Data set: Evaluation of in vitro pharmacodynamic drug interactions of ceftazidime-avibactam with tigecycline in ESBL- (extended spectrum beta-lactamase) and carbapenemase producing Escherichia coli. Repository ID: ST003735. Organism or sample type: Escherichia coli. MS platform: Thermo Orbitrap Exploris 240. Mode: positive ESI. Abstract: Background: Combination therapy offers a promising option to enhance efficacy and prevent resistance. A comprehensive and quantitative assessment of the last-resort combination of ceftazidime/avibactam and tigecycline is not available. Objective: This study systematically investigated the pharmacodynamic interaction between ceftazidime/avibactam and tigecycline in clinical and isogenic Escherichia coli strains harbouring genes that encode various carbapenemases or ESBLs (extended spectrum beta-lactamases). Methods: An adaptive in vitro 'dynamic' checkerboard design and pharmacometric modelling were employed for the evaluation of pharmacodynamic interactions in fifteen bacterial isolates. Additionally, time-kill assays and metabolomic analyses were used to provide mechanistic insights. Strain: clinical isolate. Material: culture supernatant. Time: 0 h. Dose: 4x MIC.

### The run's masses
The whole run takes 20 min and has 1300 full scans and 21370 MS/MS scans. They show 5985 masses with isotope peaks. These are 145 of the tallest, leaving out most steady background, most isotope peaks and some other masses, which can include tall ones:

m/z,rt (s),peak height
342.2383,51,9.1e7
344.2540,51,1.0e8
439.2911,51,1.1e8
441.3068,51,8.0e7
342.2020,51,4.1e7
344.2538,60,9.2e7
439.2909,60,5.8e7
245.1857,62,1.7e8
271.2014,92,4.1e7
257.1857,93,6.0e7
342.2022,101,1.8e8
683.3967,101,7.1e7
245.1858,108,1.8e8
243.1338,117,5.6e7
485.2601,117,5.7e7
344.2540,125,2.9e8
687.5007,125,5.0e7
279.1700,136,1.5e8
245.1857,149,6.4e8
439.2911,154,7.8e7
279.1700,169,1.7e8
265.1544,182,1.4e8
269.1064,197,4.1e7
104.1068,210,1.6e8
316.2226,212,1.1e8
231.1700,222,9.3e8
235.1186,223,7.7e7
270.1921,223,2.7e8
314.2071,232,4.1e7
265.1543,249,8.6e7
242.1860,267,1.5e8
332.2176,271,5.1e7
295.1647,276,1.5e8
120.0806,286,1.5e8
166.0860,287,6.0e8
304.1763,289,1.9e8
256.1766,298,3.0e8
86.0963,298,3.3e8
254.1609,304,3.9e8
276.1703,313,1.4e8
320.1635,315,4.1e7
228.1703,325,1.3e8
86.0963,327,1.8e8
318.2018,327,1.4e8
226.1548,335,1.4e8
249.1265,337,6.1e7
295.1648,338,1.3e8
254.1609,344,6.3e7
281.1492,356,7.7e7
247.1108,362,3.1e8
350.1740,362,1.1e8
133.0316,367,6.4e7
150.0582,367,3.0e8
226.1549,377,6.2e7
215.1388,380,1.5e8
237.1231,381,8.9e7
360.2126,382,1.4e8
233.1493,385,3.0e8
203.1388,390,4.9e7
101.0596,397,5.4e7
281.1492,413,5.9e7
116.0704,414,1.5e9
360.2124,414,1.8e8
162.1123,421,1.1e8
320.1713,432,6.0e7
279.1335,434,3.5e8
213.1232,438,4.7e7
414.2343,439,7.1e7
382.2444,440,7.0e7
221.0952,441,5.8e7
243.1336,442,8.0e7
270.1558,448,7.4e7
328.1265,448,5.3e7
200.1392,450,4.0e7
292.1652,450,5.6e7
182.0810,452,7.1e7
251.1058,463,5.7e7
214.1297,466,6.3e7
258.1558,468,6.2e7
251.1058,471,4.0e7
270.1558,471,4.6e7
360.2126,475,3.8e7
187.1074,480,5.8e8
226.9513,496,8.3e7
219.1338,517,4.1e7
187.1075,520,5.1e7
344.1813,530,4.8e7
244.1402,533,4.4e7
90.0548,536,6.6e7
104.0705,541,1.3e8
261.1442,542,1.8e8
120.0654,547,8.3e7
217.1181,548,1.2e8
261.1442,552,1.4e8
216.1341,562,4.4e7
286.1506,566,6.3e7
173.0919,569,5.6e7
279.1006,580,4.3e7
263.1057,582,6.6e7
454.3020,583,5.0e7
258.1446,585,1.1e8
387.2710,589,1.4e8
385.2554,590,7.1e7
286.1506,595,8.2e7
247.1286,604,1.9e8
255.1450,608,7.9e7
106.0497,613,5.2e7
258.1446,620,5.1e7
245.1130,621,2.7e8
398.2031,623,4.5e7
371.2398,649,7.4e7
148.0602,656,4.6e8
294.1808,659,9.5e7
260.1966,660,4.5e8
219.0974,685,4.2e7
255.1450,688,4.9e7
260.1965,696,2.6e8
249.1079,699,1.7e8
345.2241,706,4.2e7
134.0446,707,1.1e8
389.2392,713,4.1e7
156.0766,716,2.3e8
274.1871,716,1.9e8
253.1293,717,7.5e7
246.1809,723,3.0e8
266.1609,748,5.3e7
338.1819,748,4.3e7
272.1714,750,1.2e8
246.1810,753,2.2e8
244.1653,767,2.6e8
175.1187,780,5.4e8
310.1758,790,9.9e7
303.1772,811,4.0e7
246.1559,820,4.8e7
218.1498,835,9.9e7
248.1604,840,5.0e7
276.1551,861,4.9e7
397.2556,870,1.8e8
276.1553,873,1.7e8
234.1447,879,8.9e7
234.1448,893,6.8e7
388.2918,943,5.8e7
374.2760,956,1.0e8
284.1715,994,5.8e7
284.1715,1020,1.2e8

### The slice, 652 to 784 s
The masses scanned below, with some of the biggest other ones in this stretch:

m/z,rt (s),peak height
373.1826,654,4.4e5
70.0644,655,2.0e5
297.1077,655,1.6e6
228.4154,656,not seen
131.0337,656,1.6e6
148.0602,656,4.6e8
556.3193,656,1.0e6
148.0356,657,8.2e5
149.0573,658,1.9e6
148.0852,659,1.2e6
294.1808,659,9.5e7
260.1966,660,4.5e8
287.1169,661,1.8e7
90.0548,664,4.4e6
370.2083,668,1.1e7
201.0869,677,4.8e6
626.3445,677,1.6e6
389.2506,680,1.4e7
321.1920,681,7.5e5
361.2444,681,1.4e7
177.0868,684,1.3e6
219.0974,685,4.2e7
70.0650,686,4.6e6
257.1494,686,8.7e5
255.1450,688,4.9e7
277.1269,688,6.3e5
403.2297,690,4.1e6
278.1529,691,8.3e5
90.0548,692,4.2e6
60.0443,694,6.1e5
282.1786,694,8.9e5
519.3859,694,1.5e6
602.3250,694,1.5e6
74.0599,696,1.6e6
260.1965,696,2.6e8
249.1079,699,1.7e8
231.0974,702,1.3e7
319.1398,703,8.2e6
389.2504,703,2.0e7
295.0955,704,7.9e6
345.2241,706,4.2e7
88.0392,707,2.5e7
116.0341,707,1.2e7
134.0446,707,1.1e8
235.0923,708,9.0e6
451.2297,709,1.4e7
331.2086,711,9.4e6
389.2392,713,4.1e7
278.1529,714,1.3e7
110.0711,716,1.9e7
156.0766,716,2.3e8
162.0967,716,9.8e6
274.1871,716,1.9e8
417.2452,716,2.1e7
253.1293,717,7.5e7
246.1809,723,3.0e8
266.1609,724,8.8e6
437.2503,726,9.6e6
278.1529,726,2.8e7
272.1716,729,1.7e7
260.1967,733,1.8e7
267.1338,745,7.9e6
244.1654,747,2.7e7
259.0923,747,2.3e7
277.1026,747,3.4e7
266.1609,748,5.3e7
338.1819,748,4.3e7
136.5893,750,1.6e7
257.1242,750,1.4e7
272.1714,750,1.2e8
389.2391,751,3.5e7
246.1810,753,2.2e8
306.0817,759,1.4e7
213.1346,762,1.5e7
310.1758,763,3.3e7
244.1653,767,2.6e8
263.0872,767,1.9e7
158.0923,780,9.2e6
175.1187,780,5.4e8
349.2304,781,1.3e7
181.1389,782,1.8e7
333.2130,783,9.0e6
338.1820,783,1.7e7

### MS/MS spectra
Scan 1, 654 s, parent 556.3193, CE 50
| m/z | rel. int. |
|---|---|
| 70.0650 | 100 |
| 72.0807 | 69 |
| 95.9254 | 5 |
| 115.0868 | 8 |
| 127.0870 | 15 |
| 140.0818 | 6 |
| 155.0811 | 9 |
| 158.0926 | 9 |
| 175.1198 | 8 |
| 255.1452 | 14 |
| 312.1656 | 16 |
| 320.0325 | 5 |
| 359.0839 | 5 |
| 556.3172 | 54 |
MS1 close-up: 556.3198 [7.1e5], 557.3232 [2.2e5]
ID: C23H42N9O7+; most likely C23H41N9O7 as [M+H]+. No structure assigned. (p = 0.82). Class: Polypeptides.
Fragment ions: 556.3172 precursor; 312.1656 C13H22N5O4+; 255.1452 C11H19N4O3+; 158.0926 C6H12N3O2+; 155.0811 C7H11N2O2+; 140.0818 C6H10N3O+; 127.0870 C6H11N2O+; 115.0868 C5H11N2O+; 72.0807 C4H10N+; 70.0650 C4H8N+

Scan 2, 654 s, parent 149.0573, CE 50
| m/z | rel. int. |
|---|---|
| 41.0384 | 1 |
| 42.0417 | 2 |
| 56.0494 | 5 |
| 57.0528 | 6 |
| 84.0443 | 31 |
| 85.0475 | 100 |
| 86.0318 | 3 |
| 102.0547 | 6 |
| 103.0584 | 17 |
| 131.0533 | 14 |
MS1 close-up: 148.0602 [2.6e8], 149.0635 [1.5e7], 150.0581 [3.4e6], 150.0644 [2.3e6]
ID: Small ions: 102.0547 C4H8NO2+, 84.0443 C4H6NO+, 56.0494 C3H6N+. Commonly read as 84.0443 (glutamate or glutamine fragment), though other structures fit. Formula: undetermined. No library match. The spectrum may be mixed.

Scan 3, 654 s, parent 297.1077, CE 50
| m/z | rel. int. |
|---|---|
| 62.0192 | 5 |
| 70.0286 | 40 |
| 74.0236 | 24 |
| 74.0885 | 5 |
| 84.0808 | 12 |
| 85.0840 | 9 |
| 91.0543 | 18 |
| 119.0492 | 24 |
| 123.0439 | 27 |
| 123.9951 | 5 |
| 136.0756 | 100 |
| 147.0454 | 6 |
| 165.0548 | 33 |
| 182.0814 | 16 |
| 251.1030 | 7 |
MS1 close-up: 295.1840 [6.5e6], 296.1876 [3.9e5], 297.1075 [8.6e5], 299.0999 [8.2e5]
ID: Tentatively NC(CC(=O)NC(Cc1ccc(O)cc1)C(=O)O)C(=O)O (C13H16N2O6, [M+H]+). (p = 0.52).
Fragment ions: 251.1030 C12H15N2O4+ (CH2O2 lost); 182.0814 C9H12NO3+; 165.0548 C9H9O3+; 136.0756 C8H10NO+; 123.0439 C7H7O2+; 119.0492 C8H7O+; 91.0543 C7H7+; 84.0808 C5H10N+; 74.0236 C2H4NO2+; 70.0286 C3H4NO+
Possible structures for C13H16N2O6 [M+H]+ (probability): 0.52 NC(CC(=O)NC(Cc1ccc(O)cc1)C(=O)O)C(=O)O; 0.16 Aspartyltyrosine, NC(CC(=O)O)C(=O)NC(Cc1ccc(O)cc1)C(=O)O; 0.32 something else

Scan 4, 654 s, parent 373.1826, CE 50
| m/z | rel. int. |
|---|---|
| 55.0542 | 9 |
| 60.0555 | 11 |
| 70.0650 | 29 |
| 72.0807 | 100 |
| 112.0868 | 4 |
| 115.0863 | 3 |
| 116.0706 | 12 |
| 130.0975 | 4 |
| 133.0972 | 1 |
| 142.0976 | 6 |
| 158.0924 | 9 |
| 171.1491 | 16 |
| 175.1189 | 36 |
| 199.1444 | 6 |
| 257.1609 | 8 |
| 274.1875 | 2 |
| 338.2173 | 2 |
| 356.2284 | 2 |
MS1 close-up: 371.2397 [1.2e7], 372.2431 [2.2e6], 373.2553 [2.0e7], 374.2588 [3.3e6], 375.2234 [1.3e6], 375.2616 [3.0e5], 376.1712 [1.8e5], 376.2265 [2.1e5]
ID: Candidate ion formulas, none certain: C14H25N6O6+, score 0.53. The first would be C14H24N6O6 as [M+H]+. If C14H25N6O6+: peaks explained: 257.1609 C11H21N4O3+, 199.1444 C10H19N2O2+, 175.1189 C6H15N4O2+, 171.1491 C9H19N2O+, 158.0924 C6H12N3O2+, 142.0976 C6H12N3O+, 130.0975 C5H12N3O+, 116.0706 C5H10NO2+, 72.0807 C4H10N+, 70.0650 C4H8N+, 55.0542 C4H7+. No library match. The spectrum may be mixed.

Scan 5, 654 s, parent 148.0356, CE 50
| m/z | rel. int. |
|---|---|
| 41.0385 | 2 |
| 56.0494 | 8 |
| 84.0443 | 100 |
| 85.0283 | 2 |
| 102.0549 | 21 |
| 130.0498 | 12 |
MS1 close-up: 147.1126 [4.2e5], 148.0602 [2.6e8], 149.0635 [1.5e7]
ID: Small ions: 84.0443 C4H6NO+, 56.0494 C3H6N+. Commonly read as 84.0443 (glutamate or glutamine fragment), though other structures fit. Formula: undetermined. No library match. The spectrum may be mixed.

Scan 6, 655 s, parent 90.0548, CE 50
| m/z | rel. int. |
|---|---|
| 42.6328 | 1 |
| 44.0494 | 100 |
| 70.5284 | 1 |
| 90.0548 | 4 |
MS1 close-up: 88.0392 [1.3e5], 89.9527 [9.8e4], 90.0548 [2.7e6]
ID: C3H8NO2+; most likely C3H7NO2 as [M+H]+. No structure assigned. A better scan would help confirm this. (p = 0.78).
Fragment ions: 90.0548 precursor; 44.0494 C2H6N+ (CH2O2 lost)
Possible structures for C3H7NO2 [M+H]+ (probability): 0.31 Alanine, CC(N)C(=O)O; 0.03 beta-Alanine, NCCC(=O)O; 0.03 Sarcosine, CNCC(=O)O; 0.63 something else

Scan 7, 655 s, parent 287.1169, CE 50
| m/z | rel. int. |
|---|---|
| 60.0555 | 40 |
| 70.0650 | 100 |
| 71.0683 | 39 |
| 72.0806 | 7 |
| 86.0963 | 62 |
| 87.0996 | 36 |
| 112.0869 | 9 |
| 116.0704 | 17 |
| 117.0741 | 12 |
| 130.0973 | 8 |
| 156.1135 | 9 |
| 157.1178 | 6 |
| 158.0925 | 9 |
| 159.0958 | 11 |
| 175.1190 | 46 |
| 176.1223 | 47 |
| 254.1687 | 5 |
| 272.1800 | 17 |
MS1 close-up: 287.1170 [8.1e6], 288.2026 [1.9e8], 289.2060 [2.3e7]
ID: [M+H]+ of C11H18N4O3S; probably methionylhistidine, CSCCC(N)C(=O)NC(Cc1cnc[nH]1)C(=O)O or a near isomer. (p = 0.71). Class: Carboxylic acids and derivatives. A better scan would help confirm this.
Fragment ions: 175.1190 C6H15N4O2+; 159.0958 C7H15N2S+; 158.0925 C6H12N3O2+; 156.1135 C7H14N3O+; 130.0973 C5H12N3O+; 117.0741 C6H13S+; 116.0704 C5H10NO2+; 112.0869 C5H10N3+; 86.0963 C5H12N+; 72.0806 C4H10N+; 70.0650 C4H8N+

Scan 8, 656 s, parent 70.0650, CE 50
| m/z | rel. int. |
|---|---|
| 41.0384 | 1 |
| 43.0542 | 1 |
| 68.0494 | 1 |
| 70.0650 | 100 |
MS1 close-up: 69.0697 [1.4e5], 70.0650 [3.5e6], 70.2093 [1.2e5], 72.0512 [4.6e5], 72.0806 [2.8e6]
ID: Appears at about the same time as scan 1, which has this ion among its fragments, so it may be a piece broken off in the ion source. Without that clue: Composition C4H8N+; not identified further. Possibly formed in the source. (p = 0.99).
Fragment ions: 70.0650 precursor; 43.0542 C3H7+ (HCN lost); 41.0384 C3H5+ (CH3N lost)

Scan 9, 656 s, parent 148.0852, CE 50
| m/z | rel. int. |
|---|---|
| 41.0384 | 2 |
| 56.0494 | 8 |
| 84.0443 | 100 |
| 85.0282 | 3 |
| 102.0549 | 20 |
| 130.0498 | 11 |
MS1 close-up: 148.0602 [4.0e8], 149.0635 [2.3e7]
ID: Small ions: 102.0549 C4H8NO2+, 56.0494 C3H6N+. Formula: undetermined. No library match. The spectrum may be mixed.

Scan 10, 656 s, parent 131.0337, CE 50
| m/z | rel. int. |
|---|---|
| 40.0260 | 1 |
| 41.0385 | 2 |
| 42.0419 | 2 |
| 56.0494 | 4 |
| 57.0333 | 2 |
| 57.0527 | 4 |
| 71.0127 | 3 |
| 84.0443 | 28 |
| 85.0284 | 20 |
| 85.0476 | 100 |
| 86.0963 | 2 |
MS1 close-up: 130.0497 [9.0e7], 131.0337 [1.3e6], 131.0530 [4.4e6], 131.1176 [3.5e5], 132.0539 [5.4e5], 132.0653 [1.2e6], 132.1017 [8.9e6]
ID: C5H7O4+; most likely C5H6O4 as [M+H]+. No structure assigned. Some main peaks are unassigned, so the spectrum may be mixed. The spectrum may be mixed.

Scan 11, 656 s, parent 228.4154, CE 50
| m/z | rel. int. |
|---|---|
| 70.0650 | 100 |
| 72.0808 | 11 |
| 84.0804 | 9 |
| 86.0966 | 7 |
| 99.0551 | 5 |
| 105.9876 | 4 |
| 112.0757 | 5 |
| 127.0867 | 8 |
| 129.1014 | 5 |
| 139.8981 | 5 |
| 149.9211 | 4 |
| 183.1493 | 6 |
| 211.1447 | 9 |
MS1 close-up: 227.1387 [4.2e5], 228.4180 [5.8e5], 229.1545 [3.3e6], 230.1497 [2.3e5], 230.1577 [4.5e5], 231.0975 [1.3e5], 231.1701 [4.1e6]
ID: Formula: undetermined. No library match.

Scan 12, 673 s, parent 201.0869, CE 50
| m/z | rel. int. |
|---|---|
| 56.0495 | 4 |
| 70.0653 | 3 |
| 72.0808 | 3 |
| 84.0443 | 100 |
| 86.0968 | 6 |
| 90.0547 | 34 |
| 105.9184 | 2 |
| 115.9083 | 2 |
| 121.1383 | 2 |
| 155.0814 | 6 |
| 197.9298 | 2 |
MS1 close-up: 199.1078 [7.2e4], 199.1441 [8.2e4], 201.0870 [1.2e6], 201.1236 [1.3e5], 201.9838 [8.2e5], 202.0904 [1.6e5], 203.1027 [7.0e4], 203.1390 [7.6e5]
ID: Composition C8H13N2O4+; not identified further. (p = 1.00). Class: Carboxylic acids and derivatives.
Fragment ions: 155.0814 C7H11N2O2+ (CH2O2 lost); 90.0547 C3H8NO2+; 86.0968 C5H12N+; 84.0443 C4H6NO+; 56.0495 C3H6N+
Possible structures (probability): 0.39 2-[[(2S)-5-oxopyrrolidine-2-carbonyl]amino]propanoic acid, CC(NC(=O)C1CCC(=O)N1)C(=O)O as [M+H]+; 0.10 r-glutamyl alanine, CC(NC(=O)C(N)CCC(=O)O)C(=O)O as [M+H-H2O]+; 0.51 something else

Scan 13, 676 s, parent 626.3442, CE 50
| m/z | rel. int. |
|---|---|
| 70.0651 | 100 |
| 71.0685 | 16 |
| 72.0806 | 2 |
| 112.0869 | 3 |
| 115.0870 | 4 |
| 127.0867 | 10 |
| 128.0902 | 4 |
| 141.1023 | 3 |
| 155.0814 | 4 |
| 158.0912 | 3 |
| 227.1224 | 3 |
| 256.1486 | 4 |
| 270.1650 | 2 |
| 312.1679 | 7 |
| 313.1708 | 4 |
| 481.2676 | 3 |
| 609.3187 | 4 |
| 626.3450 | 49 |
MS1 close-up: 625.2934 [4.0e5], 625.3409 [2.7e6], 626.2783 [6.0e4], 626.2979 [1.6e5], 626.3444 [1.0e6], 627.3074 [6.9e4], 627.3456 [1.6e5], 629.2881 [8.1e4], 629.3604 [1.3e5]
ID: C26H45N10O8+; most likely C26H44N10O8 as [M+H]+. No structure assigned. (p = 0.90) Class: Polypeptides. The selected precursor is its M+1 isotope peak.

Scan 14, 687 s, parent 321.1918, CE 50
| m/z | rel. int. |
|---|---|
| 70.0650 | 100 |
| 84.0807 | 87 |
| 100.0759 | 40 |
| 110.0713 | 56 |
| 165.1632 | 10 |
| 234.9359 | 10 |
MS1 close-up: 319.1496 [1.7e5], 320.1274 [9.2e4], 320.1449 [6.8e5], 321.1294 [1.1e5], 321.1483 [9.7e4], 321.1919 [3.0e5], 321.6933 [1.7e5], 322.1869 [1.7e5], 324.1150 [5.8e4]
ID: Candidate ion formulas, none certain: C16H25N4O3+, score 0.81. The first would be C16H24N4O3 as [M+H]+. If C16H25N4O3+: fragment formulas: 165.1632 C12H21+, 110.0713 C5H8N3+, 100.0759 C5H10NO+, 84.0807 C5H10N+, 70.0650 C4H8N+. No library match.

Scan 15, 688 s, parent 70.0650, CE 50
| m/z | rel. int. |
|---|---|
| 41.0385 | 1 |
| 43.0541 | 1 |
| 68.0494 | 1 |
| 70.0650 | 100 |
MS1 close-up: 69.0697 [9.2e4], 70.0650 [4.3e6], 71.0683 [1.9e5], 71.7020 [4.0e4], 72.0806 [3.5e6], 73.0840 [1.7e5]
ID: Composition C4H8N+; not identified further. Possibly formed in the source. (p = 0.99).
Fragment ions: 70.0650 precursor; 43.0541 C3H7+ (HCN lost); 41.0385 C3H5+ (CH3N lost)

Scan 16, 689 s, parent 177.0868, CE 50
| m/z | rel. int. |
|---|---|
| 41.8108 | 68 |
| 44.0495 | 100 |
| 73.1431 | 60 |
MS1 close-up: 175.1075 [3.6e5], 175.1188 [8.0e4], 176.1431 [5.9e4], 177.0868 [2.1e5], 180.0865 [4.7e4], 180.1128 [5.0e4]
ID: Composition C6H13N2O4+; not identified further. A better scan would help confirm this. Some main peaks are unassigned, so the spectrum may be mixed.

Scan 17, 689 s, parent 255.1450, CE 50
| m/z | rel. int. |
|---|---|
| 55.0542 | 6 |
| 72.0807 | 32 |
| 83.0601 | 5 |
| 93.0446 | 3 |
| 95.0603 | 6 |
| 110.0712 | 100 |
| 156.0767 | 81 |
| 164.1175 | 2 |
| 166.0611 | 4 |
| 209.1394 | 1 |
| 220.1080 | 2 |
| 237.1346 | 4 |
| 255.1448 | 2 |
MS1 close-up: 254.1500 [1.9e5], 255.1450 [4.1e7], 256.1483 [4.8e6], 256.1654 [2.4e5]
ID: [M+H]+ of C11H18N4O3; probably valylhistidine, CC(C)C(N)C(=O)NC(Cc1cnc[nH]1)C(=O)O or a near isomer. (p = 0.73). Class: Carboxylic acids and derivatives.
Fragment ions: 255.1448 precursor; 237.1346 C11H17N4O2+ (H2O lost); 166.0611 C7H8N3O2+ (C4H11NO lost); 156.0767 C6H10N3O2+ (C5H9NO lost); 110.0712 C5H8N3+; 95.0603 C5H7N2+; 83.0601 C4H7N2+; 72.0807 C4H10N+; 55.0542 C4H7+

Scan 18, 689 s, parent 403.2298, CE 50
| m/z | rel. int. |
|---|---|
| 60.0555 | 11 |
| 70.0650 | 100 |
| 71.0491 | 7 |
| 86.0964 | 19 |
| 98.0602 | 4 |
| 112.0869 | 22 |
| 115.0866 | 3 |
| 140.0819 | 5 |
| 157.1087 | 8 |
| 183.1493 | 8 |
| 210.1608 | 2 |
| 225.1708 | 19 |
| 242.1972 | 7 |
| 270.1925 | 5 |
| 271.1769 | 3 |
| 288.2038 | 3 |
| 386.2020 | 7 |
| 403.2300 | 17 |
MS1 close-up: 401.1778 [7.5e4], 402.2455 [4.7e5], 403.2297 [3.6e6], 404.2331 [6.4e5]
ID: Tentatively Arg-Ile-Asp, CCC(C)C(NC(=O)C(N)CCCN=C(N)N)C(=O)NC(CC(=O)O)C(=O)O or a related isomer (C16H30N6O6, [M+H]+). (p = 0.52). Class: Polypeptides.
Fragment ions: 403.2300 precursor; 386.2020 C16H28N5O6+ (NH3 lost); 270.1925 C12H24N5O2+; 242.1972 C11H24N5O+; 225.1708 C11H21N4O+; 183.1493 C10H19N2O+; 157.1087 C6H13N4O+; 140.0819 C6H10N3O+; 112.0869 C5H10N3+; 86.0964 C5H12N+; 71.0491 C4H7O+; 70.0650 C4H8N+
Possible structures for C16H30N6O6 [M+H]+ (probability): 0.27 Arg-Ile-Asp, CCC(C)C(NC(=O)C(N)CCCN=C(N)N)C(=O)NC(CC(=O)O)C(=O)O; 0.06 Arg-Leu-Asp, CC(C)CC(NC(=O)C(N)CCCN=C(N)N)C(=O)NC(CC(=O)O)C(=O)O; 0.67 something else

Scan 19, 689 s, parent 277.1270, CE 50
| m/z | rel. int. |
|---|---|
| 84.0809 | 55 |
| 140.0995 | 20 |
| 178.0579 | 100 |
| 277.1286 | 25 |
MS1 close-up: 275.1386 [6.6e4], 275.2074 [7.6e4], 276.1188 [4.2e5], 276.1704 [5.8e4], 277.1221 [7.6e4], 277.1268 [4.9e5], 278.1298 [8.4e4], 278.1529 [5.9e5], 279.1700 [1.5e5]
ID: Elutes with scan 17, and the two masses fit one molecule, C11H18N4O3, as [M+H]+ there and [M+Na]+ here. The ion is then C11H18N4NaO3+.
Fragment ions: 277.1286 precursor; 178.0579 C6H9N3NaO2+ (C5H9NO lost); 84.0809 C5H10N+

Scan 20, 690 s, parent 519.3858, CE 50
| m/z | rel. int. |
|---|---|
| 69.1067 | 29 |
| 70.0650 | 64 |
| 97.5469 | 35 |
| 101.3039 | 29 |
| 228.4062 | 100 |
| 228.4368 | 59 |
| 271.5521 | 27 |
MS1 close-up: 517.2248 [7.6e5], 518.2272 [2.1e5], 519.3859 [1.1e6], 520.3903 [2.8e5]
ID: Composition C24H51N6O6+; not identified further. A better scan would help confirm this. Some main peaks are unassigned, so the spectrum may be mixed.

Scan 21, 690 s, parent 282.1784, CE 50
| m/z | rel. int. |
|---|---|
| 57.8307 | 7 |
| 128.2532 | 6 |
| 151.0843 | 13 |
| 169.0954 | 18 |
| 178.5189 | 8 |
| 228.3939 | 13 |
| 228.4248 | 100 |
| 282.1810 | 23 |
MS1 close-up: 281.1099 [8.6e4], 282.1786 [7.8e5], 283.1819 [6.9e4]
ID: C12H25N3NaO3+; most likely C12H25N3O3 as [M+Na]+. No structure assigned. Some main peaks are unassigned, so the spectrum may be mixed.

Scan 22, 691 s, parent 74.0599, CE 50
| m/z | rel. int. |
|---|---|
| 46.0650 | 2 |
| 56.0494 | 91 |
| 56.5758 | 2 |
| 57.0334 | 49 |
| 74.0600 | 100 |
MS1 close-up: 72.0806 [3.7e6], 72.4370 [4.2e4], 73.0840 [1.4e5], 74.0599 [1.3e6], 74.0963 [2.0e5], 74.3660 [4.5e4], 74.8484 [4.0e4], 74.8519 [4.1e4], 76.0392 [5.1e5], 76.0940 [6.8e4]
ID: C3H8NO+; most likely C3H7NO as [M+H]+. No structure assigned. (p = 0.89).
Fragment ions: 74.0600 precursor; 57.0334 C3H5O+ (NH3 lost); 56.0494 C3H6N+ (H2O lost)
Possible structures for C3H7NO [M+H]+ (probability): 0.39 Aminoacetone, CC(=O)CN; 0.09 Propanamide, CCC(N)=O; 0.03 2-aminoprop-2-en-1-ol, C=C(N)CO; 0.49 something else

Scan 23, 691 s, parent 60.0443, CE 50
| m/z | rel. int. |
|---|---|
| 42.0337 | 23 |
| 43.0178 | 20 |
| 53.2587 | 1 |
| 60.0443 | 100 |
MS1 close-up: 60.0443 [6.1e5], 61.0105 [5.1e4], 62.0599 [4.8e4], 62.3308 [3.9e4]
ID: Composition C2H6NO+; not identified further. Possibly formed in the source. (p = 0.99).
Fragment ions: 60.0443 precursor; 43.0178 C2H3O+ (NH3 lost); 42.0337 C2H4N+ (H2O lost)

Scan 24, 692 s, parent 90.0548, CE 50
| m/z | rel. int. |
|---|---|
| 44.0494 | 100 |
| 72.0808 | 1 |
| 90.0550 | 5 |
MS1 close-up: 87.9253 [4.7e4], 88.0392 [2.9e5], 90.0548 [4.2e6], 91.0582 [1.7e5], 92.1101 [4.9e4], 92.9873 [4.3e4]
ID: Composition C3H8NO2+; not identified further. (p = 1.00). Class: Carboxylic acids and derivatives. Possibly formed in the source.
Fragment ions: 90.0550 precursor; 44.0494 C2H6N+ (CH2O2 lost)

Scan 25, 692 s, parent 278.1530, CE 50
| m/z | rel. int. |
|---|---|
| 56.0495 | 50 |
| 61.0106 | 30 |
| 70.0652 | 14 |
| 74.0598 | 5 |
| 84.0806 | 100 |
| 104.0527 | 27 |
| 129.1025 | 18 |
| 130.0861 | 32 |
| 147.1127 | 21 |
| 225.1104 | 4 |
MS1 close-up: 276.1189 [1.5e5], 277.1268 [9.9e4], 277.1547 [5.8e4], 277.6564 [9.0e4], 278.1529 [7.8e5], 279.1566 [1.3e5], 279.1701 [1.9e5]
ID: Tentatively methionyllysine, CSCCC(N)C(=O)NC(CCCCN)C(=O)O or a related isomer (C11H23N3O3S, [M+H]+). (p = 0.66). Class: Carboxylic acids and derivatives.
Fragment ions: 147.1127 C6H15N2O2+; 130.0861 C6H12NO2+; 129.1025 C6H13N2O+; 104.0527 C4H10NS+; 84.0806 C5H10N+; 74.0598 C3H8NO+; 70.0652 C4H8N+; 61.0106 C2H5S+; 56.0495 C3H6N+

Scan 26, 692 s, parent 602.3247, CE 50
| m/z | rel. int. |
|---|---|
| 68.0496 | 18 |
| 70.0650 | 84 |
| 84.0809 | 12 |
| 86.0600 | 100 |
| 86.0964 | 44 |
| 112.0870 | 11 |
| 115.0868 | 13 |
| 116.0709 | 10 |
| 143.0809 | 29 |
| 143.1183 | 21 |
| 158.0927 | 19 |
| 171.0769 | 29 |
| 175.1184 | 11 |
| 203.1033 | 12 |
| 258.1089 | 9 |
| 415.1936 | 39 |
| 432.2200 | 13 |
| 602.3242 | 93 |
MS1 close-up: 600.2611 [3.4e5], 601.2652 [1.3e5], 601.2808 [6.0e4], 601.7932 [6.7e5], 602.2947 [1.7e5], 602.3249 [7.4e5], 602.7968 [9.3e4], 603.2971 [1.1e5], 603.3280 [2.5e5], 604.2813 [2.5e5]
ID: C24H44N9O9+; most likely C24H43N9O9 as [M+H]+. No structure assigned. (p = 0.85).
Fragment ions: 602.3242 precursor; 432.2200 C16H30N7O7+; 415.1936 C16H27N6O7+; 175.1184 C6H15N4O2+; 171.0769 C7H11N2O3+; 158.0927 C6H12N3O2+; 143.1183 C7H15N2O+; 143.0809 C6H11N2O2+; 116.0709 C5H10NO2+; 115.0868 C5H11N2O+; 112.0870 C5H10N3+; 86.0964 C5H12N+; 86.0600 C4H8NO+; 84.0809 C5H10N+; 70.0650 C4H8N+; 68.0496 C4H6N+

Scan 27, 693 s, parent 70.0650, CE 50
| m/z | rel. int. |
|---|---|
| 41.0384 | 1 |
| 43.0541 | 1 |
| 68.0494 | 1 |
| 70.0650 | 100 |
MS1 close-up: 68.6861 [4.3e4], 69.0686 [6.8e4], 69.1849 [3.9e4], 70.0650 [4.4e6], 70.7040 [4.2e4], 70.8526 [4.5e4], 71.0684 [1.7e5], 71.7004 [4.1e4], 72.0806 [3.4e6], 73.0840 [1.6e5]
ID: Composition C4H8N+; not identified further. Possibly formed in the source. (p = 0.99).
Fragment ions: 70.0650 precursor; 43.0541 C3H7+ (HCN lost); 41.0384 C3H5+ (CH3N lost)

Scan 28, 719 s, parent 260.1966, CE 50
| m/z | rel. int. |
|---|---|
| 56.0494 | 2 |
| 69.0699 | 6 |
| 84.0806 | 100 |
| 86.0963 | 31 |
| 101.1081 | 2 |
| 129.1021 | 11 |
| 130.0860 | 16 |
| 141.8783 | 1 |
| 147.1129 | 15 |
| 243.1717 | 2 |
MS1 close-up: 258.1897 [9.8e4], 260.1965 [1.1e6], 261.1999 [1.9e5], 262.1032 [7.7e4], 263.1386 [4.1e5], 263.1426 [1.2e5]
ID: This mass peaks at the same time as that of scan 21, and the two masses fit one molecule, C12H25N3O3, as [M+Na]+ there and [M+H]+ here. Neutral formula C12H25N3O3 ([M+H]+); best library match H-Lys-Leu-OH, SMILES CC(C)CC(NC(=O)C(N)CCCCN)C(=O)O. Could also be isoleucyl-lysine (CCC(C)C(N)C(=O)NC(CCCCN)C(=O)O). Belongs to Carboxylic acids and derivatives.
Fragment ions: 147.1129 C6H15N2O2+; 130.0860 C6H12NO2+; 129.1021 C6H13N2O+; 101.1081 C5H13N2+; 86.0963 C5H12N+; 84.0806 C5H10N+; 56.0494 C3H6N+

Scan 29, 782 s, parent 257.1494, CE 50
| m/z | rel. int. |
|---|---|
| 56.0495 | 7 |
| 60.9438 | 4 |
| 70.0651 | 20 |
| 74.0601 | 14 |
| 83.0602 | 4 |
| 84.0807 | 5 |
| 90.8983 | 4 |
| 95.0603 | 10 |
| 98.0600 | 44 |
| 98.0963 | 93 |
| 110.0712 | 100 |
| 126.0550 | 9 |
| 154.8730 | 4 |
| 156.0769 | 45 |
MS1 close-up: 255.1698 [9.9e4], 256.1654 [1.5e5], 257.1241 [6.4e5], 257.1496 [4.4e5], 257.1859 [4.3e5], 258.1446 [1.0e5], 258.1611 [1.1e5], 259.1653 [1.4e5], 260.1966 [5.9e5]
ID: Ion formula probably C12H21N2O4+. (p = 0.88) Class: Carboxylic acids and derivatives. A better scan would help confirm this. The spectrum may be mixed.
Fragment ions: 126.0550 C6H8NO2+; 98.0963 C6H12N+; 98.0600 C5H8NO+; 95.0603 C5H7N2+; 84.0807 C5H10N+; 74.0601 C3H8NO+; 70.0651 C4H8N+; 56.0495 C3H6N+

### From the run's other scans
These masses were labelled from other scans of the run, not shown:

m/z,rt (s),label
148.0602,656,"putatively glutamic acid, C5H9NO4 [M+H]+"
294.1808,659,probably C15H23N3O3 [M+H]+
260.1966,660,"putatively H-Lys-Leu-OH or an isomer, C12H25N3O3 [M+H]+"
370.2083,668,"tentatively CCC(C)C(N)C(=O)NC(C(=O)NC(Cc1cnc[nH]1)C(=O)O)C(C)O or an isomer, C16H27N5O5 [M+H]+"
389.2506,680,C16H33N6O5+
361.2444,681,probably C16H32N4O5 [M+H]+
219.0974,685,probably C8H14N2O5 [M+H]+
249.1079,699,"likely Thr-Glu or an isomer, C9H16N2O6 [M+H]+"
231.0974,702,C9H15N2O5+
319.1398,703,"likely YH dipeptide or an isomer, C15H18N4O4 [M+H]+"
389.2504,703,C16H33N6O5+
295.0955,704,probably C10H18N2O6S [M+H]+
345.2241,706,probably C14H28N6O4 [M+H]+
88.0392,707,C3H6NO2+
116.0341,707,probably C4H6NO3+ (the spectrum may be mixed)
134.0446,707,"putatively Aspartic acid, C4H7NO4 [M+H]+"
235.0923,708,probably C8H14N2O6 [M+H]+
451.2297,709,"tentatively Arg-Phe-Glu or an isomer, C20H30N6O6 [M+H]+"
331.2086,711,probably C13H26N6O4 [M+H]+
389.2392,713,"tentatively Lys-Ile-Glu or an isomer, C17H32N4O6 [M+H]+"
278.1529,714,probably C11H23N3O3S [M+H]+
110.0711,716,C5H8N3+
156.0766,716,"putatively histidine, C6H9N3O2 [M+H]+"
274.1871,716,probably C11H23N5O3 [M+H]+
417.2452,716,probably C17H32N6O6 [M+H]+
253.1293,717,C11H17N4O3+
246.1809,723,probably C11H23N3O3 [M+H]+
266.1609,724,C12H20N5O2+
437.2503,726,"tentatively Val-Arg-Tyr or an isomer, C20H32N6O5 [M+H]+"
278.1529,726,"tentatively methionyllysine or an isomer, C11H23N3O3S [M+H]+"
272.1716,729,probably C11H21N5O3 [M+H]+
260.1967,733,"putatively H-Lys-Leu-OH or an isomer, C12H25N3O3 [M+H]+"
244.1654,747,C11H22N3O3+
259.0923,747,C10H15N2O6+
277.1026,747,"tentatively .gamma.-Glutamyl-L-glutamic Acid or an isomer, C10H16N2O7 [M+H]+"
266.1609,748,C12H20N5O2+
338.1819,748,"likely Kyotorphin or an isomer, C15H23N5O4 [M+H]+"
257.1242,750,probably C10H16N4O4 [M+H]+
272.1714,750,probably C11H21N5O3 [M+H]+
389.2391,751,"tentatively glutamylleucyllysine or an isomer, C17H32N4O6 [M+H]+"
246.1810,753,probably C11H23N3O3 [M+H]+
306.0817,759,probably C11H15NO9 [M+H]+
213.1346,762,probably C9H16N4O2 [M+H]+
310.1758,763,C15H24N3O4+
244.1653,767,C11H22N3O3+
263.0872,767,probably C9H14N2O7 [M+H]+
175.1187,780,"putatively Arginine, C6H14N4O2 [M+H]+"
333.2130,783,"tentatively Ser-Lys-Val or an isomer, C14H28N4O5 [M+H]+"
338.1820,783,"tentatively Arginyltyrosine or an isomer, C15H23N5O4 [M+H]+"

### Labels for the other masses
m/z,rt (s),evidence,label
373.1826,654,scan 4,unassigned
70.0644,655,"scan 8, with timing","C4H8N+, probably an in-source fragment of the molecule that gives 556.3193 (C23H41N9O7)"
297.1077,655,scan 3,"tentatively NC(CC(=O)NC(Cc1ccc(O)cc1)C(=O)O)C(=O)O, C13H16N2O6 [M+H]+"
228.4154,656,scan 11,unassigned
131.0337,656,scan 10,probably C5H6O4 [M+H]+ (the spectrum may be mixed)
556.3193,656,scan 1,probably C23H41N9O7 [M+H]+
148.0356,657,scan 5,unassigned
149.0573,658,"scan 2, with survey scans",probably an isotope peak of 148.0602
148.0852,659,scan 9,unassigned
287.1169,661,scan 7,"likely methionylhistidine or an isomer, C11H18N4O3S [M+H]+"
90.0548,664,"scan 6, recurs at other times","probably C3H7NO2 [M+H]+ (perhaps background, or a peak's tail)"
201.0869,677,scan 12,C8H13N2O4+
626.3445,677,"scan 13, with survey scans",probably an isotope peak of 625.3409
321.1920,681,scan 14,unassigned
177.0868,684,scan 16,probably C6H13N2O4+ (the spectrum may be mixed)
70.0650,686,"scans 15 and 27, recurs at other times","C4H8N+ (perhaps background, or a peak's tail)"
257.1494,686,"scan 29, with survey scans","probably an isotope peak of 255.1450, and not the ion that its scan alone suggests"
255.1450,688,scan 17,"likely valylhistidine or an isomer, C11H18N4O3 [M+H]+"
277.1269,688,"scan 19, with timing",probably [M+Na]+ of the molecule that gives 255.1450 (likely valylhistidine or an isomer)
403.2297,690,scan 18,"tentatively Arg-Ile-Asp or an isomer, C16H30N6O6 [M+H]+"
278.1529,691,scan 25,"tentatively methionyllysine or an isomer, C11H23N3O3S [M+H]+"
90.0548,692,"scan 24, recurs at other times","C3H8NO2+ (perhaps background, or a peak's tail)"
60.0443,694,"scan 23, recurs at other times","C2H6NO+ (perhaps background, or a peak's tail)"
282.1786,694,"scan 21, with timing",probably [M+Na]+ of the molecule that gives 260.1965 (putatively H-Lys-Leu-OH or an isomer)
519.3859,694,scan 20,probably C24H51N6O6+ (the spectrum may be mixed)
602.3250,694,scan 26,probably C24H43N9O9 [M+H]+
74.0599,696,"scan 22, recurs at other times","probably C3H7NO [M+H]+ (perhaps background, or a peak's tail)"
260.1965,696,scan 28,"putatively H-Lys-Leu-OH or an isomer, C12H25N3O3 [M+H]+"
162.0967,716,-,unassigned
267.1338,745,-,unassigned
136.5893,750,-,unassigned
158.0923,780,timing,probably [M+H-NH3]+ of the molecule that gives 175.1187 (putatively Arginine)
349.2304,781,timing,probably [2M+H]+ of the molecule that gives 175.1187 (putatively Arginine)
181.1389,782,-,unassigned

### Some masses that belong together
- At 656 s, 2 masses probably come from one molecule, C23H41N9O7: 556.3193 [M+H]+ and 70.0644 fragment.
- At 688 s, 2 masses probably come from one molecule, likely valylhistidine or an isomer (C11H18N4O3): 255.1450 [M+H]+ and 277.1269 [M+Na]+.
- At 696 s, 2 masses probably come from one molecule, putatively H-Lys-Leu-OH or an isomer (C12H25N3O3): 260.1965 [M+H]+ and 282.1786 [M+Na]+.
- At 780 s, 3 masses probably come from one molecule, putatively Arginine (C6H14N4O2): 175.1187 [M+H]+, 349.2304 [2M+H]+ and 158.0923 [M+H-NH3]+.